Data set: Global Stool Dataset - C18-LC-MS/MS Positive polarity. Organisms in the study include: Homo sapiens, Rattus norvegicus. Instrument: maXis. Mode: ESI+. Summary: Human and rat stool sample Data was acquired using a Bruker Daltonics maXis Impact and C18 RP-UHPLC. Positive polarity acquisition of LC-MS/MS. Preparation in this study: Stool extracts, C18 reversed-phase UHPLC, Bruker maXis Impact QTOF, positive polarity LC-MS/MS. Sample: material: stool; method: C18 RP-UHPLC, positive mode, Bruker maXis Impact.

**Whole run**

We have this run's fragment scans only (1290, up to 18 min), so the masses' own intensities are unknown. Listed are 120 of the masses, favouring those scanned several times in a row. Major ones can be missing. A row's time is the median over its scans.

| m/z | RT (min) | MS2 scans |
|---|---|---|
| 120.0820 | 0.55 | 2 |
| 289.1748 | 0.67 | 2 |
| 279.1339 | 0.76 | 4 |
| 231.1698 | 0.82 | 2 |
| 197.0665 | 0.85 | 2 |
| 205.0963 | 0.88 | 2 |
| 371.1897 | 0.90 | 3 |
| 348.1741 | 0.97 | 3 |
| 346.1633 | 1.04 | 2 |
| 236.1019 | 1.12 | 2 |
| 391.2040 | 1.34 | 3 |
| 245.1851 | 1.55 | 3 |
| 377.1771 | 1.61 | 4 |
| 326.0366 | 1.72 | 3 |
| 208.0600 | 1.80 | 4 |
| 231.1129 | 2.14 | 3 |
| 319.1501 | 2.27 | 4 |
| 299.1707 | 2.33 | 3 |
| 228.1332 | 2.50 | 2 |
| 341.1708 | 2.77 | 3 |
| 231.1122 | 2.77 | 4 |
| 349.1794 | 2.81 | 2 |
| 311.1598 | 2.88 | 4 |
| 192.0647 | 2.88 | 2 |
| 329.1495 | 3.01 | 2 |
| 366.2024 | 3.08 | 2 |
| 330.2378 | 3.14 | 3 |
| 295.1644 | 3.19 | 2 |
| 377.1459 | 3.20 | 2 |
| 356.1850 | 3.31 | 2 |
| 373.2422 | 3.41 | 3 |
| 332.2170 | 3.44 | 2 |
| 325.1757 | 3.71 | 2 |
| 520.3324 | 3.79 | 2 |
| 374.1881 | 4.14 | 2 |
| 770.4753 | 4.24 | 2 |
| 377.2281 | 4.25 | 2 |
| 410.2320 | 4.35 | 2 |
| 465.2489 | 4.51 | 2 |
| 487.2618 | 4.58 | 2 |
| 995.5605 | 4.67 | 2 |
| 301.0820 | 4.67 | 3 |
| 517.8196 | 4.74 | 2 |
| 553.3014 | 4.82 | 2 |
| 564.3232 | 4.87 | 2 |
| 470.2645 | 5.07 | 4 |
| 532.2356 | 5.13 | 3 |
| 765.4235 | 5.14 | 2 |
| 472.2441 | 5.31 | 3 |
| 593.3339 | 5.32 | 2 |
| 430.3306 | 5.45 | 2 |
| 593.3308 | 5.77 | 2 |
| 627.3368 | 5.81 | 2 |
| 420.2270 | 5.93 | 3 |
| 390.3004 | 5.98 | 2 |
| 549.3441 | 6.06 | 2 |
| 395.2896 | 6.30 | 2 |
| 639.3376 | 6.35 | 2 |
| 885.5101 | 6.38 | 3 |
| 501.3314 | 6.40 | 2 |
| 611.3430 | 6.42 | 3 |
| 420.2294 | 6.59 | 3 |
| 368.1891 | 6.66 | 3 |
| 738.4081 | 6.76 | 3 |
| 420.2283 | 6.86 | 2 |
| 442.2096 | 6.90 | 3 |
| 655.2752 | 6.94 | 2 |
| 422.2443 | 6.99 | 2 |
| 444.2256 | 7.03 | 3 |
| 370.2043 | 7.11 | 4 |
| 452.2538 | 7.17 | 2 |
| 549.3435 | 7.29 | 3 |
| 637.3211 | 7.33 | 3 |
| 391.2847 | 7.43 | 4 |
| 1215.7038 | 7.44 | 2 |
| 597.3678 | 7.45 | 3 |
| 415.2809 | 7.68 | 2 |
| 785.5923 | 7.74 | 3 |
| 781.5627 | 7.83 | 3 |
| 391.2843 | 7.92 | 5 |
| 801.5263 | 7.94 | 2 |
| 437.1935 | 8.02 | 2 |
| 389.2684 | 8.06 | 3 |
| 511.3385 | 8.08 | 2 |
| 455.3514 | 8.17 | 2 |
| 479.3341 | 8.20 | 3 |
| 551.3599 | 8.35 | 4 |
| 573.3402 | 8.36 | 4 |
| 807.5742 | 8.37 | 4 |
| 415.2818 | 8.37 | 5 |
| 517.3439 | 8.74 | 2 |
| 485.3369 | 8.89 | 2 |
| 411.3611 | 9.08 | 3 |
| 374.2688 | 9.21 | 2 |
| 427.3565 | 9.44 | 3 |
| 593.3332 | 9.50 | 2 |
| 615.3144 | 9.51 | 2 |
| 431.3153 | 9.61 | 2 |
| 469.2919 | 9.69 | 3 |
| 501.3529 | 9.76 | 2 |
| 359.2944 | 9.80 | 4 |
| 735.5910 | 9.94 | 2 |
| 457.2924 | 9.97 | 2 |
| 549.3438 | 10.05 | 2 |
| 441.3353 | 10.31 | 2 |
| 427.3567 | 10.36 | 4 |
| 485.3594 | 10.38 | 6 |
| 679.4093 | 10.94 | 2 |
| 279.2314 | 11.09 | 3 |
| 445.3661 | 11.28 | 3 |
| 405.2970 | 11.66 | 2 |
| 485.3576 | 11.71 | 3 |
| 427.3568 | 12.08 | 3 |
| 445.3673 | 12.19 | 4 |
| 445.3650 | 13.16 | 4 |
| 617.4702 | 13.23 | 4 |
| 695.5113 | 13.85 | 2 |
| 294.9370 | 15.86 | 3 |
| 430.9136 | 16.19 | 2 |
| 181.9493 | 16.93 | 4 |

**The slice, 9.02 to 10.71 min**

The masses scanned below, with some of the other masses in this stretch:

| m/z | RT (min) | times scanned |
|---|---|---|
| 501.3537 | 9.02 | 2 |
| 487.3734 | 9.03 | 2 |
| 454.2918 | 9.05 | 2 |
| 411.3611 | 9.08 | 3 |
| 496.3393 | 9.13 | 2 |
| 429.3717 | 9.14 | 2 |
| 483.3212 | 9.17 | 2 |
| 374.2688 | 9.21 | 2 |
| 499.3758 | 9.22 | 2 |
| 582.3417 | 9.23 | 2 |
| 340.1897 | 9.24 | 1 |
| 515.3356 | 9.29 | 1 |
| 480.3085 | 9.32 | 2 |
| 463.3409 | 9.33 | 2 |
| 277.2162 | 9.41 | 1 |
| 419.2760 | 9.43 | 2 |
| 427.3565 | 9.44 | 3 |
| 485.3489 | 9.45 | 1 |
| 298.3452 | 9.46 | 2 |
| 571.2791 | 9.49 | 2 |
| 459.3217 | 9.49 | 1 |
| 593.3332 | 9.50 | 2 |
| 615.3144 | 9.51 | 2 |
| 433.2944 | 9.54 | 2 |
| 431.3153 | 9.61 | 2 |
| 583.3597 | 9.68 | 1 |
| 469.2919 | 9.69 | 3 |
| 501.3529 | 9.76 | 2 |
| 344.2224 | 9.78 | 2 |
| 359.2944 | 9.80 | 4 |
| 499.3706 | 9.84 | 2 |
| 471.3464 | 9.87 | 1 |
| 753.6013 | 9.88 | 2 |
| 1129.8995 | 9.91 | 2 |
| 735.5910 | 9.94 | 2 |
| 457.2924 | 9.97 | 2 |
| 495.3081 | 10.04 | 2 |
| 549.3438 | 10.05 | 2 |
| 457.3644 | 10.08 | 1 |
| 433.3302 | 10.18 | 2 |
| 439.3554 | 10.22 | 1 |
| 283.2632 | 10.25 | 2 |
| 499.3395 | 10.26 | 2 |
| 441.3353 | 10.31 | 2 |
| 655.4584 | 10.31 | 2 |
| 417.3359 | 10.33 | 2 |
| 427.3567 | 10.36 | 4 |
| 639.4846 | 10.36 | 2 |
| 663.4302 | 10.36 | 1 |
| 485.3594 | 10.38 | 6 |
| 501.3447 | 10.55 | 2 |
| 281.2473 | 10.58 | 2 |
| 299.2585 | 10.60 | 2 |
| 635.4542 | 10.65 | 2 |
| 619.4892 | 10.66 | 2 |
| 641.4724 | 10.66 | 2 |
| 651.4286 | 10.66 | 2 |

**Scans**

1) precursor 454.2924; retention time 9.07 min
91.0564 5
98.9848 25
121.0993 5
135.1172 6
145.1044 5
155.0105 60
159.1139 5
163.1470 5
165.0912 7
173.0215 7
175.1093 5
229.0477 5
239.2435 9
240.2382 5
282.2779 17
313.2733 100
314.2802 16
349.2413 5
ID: LPE 16:0, C21H44NO7P, [M+H]+; lysophosphatidylethanolamine by its class-specific fragments.
Peak formulas, by exact mass:
- 98.9848 H4O4P+
- 135.1172 C10H15+
- 155.0105 C3H8O5P+
- 163.1470 C12H19+
- 165.0912 C10H13O2+
- 173.0215 C3H10O6P+
- 282.2779 C18H36NO+
- 313.2733 C19H37O3+

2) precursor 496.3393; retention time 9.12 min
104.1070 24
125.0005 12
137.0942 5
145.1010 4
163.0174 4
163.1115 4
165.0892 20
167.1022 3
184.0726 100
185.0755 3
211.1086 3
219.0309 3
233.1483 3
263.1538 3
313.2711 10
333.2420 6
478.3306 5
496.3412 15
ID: lysophosphatidylcholine; LPC 16:0; C24H50NO7P; [M+H]+. The spectrum gives chain length, not branching or attachment site.
Peak formulas, by exact mass:
- 104.1070 C5H14NO+
- 125.0005 C2H6O4P+
- 163.1115 C11H15O+
- 184.0726 C5H15NO4P+
- 313.2711 C19H37O3+
- 333.2420 C21H33O3+
- 478.3306 C24H49NO6P+ loss of H2O
- 496.3412 precursor

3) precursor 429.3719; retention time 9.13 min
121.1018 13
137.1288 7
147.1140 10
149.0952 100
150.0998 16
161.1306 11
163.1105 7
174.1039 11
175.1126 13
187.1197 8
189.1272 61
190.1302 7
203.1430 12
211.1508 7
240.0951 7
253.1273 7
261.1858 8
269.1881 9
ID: Ion formula C29H49O2+; adduct and structure open. Confidence 0.94.
Peak formulas, by exact mass:
- 121.1018 C9H13+
- 149.0952 C10H13O+
- 163.1105 C11H15O+
- 174.1039 C12H14O+•
- 175.1126 C12H15O+
- 189.1272 C13H17O+
- 203.1430 C14H19O+
- 261.1858 C17H25O2+

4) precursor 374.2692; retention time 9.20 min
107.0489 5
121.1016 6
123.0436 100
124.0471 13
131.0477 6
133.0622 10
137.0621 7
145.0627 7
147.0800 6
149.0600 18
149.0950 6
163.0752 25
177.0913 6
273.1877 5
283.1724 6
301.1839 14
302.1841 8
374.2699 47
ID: Ion formula C23H36NO3+; adduct and structure open. Confidence 1.00. Likely class: Phenols.
Peak formulas, by exact mass:
- 107.0489 C7H7O+
- 121.1016 C9H13+
- 123.0436 C7H7O2+
- 131.0477 C9H7O+
- 147.0800 C10H11O+
- 149.0600 C9H9O2+
- 149.0950 C10H13O+
- 163.0752 C10H11O2+
- 177.0913 C11H13O2+
- 374.2699 precursor

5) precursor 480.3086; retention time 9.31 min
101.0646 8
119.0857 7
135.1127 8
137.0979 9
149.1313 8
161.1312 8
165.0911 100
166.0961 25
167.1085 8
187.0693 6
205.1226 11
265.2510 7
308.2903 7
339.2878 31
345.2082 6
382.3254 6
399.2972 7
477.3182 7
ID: Level 3: LPE 18:1 | C23H46NO7P | [M+H]+.
Peak formulas, by exact mass:
- 119.0857 C9H11+
- 149.1313 C11H17+
- 161.1312 C12H17+
- 165.0911 C10H13O2+
- 205.1226 C13H17O2+
- 265.2510 C18H33O+
- 339.2878 C21H39O3+

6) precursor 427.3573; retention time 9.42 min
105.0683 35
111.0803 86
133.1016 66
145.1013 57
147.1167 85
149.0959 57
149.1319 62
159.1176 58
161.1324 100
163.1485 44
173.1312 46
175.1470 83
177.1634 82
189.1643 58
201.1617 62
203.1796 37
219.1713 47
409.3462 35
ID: Ion formula C29H47O2+; adduct and structure open. Confidence 1.00.
Peak formulas, by exact mass:
- 111.0803 C7H11O+
- 133.1016 C10H13+
- 145.1013 C11H13+
- 147.1167 C11H15+
- 149.0959 C10H13O+
- 149.1319 C11H17+
- 159.1176 C12H15+
- 161.1324 C12H17+
- 163.1485 C12H19+
- 173.1312 C13H17+
- 175.1470 C13H19+
- 177.1634 C13H21+
- 189.1643 C14H21+
- 203.1796 C15H23+
- 409.3462 C29H45O+ loss of H2O

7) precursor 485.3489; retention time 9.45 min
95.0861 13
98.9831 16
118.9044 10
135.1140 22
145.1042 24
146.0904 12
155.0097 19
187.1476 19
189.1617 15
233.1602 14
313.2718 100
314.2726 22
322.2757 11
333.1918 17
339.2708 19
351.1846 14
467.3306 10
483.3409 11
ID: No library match. No formula scored well. Low-mass fragments fit 95.0861 C7H11+.

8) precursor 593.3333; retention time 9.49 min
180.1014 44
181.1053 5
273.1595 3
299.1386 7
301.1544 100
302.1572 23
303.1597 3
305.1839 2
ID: Ion formula C33H45N4O6+; adduct and structure open. Confidence 1.00.
Peak formulas, by exact mass:
- 180.1014 C10H14NO2+
- 299.1386 C17H19N2O3+
- 301.1544 C17H21N2O3+

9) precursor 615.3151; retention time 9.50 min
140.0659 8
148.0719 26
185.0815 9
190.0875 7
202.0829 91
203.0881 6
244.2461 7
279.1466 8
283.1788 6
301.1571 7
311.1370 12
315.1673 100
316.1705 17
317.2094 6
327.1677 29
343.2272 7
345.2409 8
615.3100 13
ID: Ion C33H44N4NaO6+, likely [M+Na]+ of C33H44N4O6; structure open. Confidence 0.92.
Ranked candidates for C33H44N4O6 [M+Na]+:
- C=CC1=C(C)C(Cc2[nH]c(CC3=C(CCC(=O)O)C(C)C(=CC4NC(=O)C(C)C4CC)N3)c(CCC(=O)O)c2C)NC1=O, p=14%
- none of these, p=86%
Peak formulas, by exact mass:
- 343.2272 C22H31O3+
- 615.3100 precursor

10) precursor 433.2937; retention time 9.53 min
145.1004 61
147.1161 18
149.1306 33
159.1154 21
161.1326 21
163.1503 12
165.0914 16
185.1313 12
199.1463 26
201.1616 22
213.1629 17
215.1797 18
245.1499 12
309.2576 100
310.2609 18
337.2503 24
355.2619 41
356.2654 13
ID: Ion C26H41O5+, likely [M+H]+ of C26H40O5; structure open. Confidence 0.84. Likely class: Steroids and steroid derivatives.
Ranked candidates for C26H40O5 [M+H]+:
- CC(=O)OC1CCC2(C)C(CCC3C2CC(=O)C2(C)C(C(C)CCC(=O)O)CCC32)C1, p=48%
- none of these, p=52%
Peak formulas, by exact mass:
- 145.1004 C11H13+
- 147.1161 C11H15+
- 159.1154 C12H15+
- 161.1326 C12H17+
- 165.0914 C10H13O2+
- 185.1313 C14H17+
- 199.1463 C15H19+
- 213.1629 C16H21+
- 215.1797 C16H23+
- 309.2576 C23H33+
- 337.2503 C24H33O+
- 355.2619 C24H35O2+ loss of C2H6O3

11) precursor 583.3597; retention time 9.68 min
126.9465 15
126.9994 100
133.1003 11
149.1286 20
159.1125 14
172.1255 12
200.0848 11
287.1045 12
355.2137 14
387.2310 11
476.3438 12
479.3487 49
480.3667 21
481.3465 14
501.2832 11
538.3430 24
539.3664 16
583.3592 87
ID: Tentative composition C33H52NaO7+.

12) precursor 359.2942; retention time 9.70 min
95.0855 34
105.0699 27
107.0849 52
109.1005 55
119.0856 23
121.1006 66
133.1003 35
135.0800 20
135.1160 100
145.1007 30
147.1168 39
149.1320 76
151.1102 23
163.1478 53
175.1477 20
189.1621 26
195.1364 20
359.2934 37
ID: Level 2: Lithocholic acid | C24H40O3 | [M+H-H2O]+ | CC(CCC(=O)O)C1CCC2C3CCC4CC(O)CCC4(C)C3CCC12C. Compound class: Lipids and lipid-like molecules > Steroids and steroid derivatives.
Peak formulas, by exact mass:
- 95.0855 C7H11+
- 105.0699 C8H9+
- 107.0849 C8H11+
- 109.1005 C8H13+
- 119.0856 C9H11+
- 121.1006 C9H13+
- 133.1003 C10H13+
- 135.0800 C9H11O+
- 135.1160 C10H15+
- 145.1007 C11H13+
- 147.1168 C11H15+
- 149.1320 C11H17+
- 151.1102 C10H15O+
- 163.1478 C12H19+
- 175.1477 C13H19+
- 189.1621 C14H21+
- 195.1364 C12H19O2+
- 359.2934 precursor

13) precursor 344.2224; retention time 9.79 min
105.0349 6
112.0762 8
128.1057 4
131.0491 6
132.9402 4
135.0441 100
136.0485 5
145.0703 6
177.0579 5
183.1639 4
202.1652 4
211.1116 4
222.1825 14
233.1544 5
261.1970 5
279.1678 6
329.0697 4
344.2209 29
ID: Ion formula C21H30NO3+; adduct and structure open. Confidence 0.99.
Peak formulas, by exact mass:
- 112.0762 C6H10NO+
- 128.1057 C7H14NO+
- 131.0491 C9H7O+
- 135.0441 C8H7O2+
- 211.1116 C15H15O+
- 233.1544 C15H21O2+
- 344.2209 precursor

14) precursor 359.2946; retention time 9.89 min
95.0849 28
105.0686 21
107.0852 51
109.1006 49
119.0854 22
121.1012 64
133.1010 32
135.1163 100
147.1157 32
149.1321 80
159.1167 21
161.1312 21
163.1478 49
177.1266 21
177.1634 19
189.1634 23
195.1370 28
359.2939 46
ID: Ion formula C24H39O2+; adduct and structure open. Confidence 1.00. Likely class: Steroids and steroid derivatives.
Peak formulas, by exact mass:
- 95.0849 C7H11+
- 105.0686 C8H9+
- 107.0852 C8H11+
- 109.1006 C8H13+
- 119.0854 C9H11+
- 121.1012 C9H13+
- 133.1010 C10H13+
- 135.1163 C10H15+
- 147.1157 C11H15+
- 149.1321 C11H17+
- 159.1167 C12H15+
- 161.1312 C12H17+
- 163.1478 C12H19+
- 177.1266 C12H17O+
- 177.1634 C13H21+
- 189.1634 C14H21+
- 195.1370 C12H19O2+
- 359.2939 precursor

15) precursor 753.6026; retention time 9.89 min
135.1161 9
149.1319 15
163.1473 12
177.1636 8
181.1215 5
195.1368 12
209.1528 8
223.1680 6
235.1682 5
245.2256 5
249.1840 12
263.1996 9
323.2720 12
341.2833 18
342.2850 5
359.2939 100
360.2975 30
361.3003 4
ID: Ion formula C48H81O6+; adduct and structure open. Confidence 1.00.
Peak formulas, by exact mass:
- 135.1161 C10H15+
- 149.1319 C11H17+
- 163.1473 C12H19+
- 177.1636 C13H21+
- 181.1215 C11H17O2+
- 195.1368 C12H19O2+
- 209.1528 C13H21O2+
- 223.1680 C14H23O2+
- 235.1682 C15H23O2+
- 245.2256 C18H29+
- 249.1840 C16H25O2+
- 263.1996 C17H27O2+
- 323.2720 C24H35+
- 341.2833 C24H37O+
- 359.2939 C24H39O2+

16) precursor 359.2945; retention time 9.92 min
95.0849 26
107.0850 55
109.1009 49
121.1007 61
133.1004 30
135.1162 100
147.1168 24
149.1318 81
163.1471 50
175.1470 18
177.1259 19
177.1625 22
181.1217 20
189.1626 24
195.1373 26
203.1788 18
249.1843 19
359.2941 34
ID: Ion formula C24H39O2+; adduct and structure open. Confidence 1.00.
Peak formulas, by exact mass:
- 95.0849 C7H11+
- 107.0850 C8H11+
- 109.1009 C8H13+
- 121.1007 C9H13+
- 133.1004 C10H13+
- 135.1162 C10H15+
- 147.1168 C11H15+
- 149.1318 C11H17+
- 163.1471 C12H19+
- 175.1470 C13H19+
- 177.1259 C12H17O+
- 177.1625 C13H21+
- 181.1217 C11H17O2+
- 189.1626 C14H21+
- 195.1373 C12H19O2+
- 203.1788 C15H23+
- 249.1843 C16H25O2+
- 359.2941 precursor

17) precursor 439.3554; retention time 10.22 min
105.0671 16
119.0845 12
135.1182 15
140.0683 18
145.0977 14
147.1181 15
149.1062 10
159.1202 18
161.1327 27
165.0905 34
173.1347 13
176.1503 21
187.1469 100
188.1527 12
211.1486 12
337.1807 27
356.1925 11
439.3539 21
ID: Tentative composition C30H47O2+.

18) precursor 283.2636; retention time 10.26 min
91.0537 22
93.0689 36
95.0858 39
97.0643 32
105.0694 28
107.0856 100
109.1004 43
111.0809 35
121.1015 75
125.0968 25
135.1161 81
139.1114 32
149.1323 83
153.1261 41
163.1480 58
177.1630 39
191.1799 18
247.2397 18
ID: Ion C18H35O2+, likely [M+H]+ of C18H34O2; structure open. Confidence 0.91.
Peak formulas, by exact mass:
- 91.0537 C7H7+
- 93.0689 C7H9+
- 95.0858 C7H11+
- 97.0643 C6H9O+
- 105.0694 C8H9+
- 107.0856 C8H11+
- 109.1004 C8H13+
- 111.0809 C7H11O+
- 121.1015 C9H13+
- 125.0968 C8H13O+
- 135.1161 C10H15+
- 139.1114 C9H15O+
- 149.1323 C11H17+
- 153.1261 C10H17O+
- 247.2397 C18H31+ loss of 2 H2O

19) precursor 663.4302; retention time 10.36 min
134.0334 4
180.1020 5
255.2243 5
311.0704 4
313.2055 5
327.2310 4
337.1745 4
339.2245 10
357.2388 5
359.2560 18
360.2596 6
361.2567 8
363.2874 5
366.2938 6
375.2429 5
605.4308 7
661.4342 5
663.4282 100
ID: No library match. No formula scored well.

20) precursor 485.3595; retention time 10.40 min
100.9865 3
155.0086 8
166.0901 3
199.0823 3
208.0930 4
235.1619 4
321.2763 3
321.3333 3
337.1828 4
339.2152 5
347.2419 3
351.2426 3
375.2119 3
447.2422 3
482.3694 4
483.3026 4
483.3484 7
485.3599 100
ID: Tentative composition C31H49O4+. A better scan would help confirm this.

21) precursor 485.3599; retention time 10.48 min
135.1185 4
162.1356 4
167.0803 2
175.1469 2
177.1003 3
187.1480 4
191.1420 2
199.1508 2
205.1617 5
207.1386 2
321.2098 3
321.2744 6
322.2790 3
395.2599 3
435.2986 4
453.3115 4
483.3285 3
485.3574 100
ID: Tentative composition C31H49O4+. A better scan would help confirm this.

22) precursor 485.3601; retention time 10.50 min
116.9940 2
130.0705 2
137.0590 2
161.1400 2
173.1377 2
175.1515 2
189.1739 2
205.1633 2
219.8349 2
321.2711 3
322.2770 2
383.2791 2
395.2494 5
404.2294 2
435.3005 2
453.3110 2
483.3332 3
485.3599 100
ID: Tentative composition C31H49O4+. A better scan would help confirm this.

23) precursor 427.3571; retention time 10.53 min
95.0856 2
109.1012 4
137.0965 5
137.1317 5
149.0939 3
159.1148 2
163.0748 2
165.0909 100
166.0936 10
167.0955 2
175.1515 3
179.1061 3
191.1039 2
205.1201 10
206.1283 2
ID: Ion formula C29H47O2+; adduct and structure open. Confidence 1.00. Likely class: Prenol lipids.
Ranked candidates for C29H46O2 [M+H]+:
- CC(C)=CCCC(C)=CCCC(C)CCCC1(C)CCc2c(C)c(O)c(C)c(C)c2O1, p=46%
- CC(C)=CCCC(C)=CCCC(C)=CCCC(C)CCc1c(C)c(O)c(C)c(C)c1O, p=6%
- none of these, p=48%
Peak formulas, by exact mass:
- 109.1012 C8H13+
- 137.0965 C9H13O+
- 137.1317 C10H17+
- 165.0909 C10H13O2+

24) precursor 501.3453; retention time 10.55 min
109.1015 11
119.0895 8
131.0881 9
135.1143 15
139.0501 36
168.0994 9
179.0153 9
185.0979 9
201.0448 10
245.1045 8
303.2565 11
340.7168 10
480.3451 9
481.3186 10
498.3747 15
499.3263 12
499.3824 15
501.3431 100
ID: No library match. No formula scored well. Low-mass fragments fit 109.1015 C8H13+.

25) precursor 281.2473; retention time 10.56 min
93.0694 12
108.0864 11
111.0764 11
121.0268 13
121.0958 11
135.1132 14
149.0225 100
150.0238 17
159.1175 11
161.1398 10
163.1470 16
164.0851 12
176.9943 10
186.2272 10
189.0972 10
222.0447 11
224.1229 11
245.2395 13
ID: Tentative composition C18H33O2+. Much of the strong signal is not assigned to this ion.

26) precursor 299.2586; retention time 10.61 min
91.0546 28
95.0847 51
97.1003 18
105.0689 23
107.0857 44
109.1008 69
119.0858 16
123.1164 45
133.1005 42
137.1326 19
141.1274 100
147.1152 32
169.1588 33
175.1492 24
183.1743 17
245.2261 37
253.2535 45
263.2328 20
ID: Tentative composition C18H35O3+. Confidence 0.90. Likely class: Fatty Acyls.
Peak formulas, by exact mass:
- 91.0546 C7H7+
- 95.0847 C7H11+
- 97.1003 C7H13+
- 105.0689 C8H9+
- 107.0857 C8H11+
- 109.1008 C8H13+
- 119.0858 C9H11+
- 123.1164 C9H15+
- 133.1005 C10H13+
- 137.1326 C10H17+
- 141.1274 C9H17O+
- 169.1588 C11H21O+
- 183.1743 C12H23O+
- 245.2261 C18H29+ loss of 3 H2O
- 253.2535 C17H33O+ loss of CH2O2

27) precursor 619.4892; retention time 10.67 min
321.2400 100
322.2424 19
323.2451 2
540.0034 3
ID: Tentative composition C36H68NaO6+. Confidence 0.82.

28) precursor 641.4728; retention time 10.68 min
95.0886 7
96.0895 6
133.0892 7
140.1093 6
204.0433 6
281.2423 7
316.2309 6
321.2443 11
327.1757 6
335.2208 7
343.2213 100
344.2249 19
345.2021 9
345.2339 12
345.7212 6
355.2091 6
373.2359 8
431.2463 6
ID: Tentative composition C38H66NaO6+.
Peak formulas, by exact mass:
- 281.2423 C16H34NaO2+
- 343.2213 C20H32NaO3+
- 345.2021 C19H30NaO4+

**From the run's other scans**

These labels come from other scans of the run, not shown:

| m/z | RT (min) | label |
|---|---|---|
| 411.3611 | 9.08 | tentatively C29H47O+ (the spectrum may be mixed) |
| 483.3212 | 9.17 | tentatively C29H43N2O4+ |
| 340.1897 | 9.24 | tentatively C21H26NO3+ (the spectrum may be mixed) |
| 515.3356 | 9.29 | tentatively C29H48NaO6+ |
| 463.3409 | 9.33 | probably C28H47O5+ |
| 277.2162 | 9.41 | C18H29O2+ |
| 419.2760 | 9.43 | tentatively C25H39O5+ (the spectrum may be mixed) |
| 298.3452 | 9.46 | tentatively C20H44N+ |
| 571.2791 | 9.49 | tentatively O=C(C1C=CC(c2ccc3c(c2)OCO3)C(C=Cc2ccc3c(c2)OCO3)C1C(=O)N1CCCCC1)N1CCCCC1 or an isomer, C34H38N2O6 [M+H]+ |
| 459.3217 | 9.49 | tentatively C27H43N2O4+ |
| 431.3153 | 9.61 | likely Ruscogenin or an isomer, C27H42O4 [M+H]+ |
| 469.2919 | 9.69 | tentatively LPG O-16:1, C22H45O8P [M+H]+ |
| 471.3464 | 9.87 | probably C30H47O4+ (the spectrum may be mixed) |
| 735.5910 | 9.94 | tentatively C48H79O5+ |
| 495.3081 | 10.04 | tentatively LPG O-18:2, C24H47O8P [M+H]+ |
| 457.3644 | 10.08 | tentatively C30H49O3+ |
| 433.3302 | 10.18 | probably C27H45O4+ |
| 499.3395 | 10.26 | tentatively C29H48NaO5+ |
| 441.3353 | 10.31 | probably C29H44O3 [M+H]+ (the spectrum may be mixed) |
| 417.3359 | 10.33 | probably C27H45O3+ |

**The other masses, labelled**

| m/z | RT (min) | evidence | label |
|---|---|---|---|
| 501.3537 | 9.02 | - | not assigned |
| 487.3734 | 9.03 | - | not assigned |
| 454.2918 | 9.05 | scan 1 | LPE 16:0, C21H44NO7P [M+H]+ |
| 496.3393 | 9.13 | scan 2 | LPC 16:0, C24H50NO7P [M+H]+ |
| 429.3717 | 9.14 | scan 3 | C29H49O2+ |
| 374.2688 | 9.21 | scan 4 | C23H36NO3+ |
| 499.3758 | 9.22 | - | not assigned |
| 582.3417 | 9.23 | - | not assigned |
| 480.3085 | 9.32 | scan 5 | LPE 18:1, C23H46NO7P [M+H]+ |
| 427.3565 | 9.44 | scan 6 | C29H47O2+ |
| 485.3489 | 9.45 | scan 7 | not assigned |
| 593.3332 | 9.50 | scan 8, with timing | probably [M+H]+ of the molecule that gives 615.3144 (C33H44N4O6) |
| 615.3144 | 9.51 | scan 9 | probably C33H44N4O6 [M+Na]+ |
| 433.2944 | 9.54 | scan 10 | probably C26H40O5 [M+H]+ |
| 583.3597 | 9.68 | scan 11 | tentatively C33H52NaO7+ |
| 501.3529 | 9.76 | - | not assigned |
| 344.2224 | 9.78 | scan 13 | C21H30NO3+ |
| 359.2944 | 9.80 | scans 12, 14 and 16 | putatively Lithocholic acid, C24H40O3 [M+H-H2O]+ |
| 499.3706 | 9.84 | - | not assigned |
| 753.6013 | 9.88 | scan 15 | C48H81O6+ |
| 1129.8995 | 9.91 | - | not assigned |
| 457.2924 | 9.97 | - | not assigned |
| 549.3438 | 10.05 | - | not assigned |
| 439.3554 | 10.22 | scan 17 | tentatively C30H47O2+ |
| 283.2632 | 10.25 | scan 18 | probably C18H34O2 [M+H]+ |
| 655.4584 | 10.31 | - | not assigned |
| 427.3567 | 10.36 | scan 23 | C29H47O2+ |
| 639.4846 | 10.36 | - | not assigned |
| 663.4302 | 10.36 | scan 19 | not assigned |
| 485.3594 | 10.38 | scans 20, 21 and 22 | tentatively C31H49O4+ |
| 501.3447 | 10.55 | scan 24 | not assigned |
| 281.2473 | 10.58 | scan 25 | tentatively C18H33O2+ (the spectrum may be mixed) |
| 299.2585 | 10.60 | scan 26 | tentatively C18H35O3+ |
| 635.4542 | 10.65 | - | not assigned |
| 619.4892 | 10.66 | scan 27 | tentatively C36H68NaO6+ |
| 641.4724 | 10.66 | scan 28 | tentatively C38H66NaO6+ |
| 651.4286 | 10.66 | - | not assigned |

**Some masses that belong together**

- At 9.51 min, 2 masses probably come from one molecule, C33H44N4O6: 615.3144 [M+Na]+ and 593.3332 [M+H]+.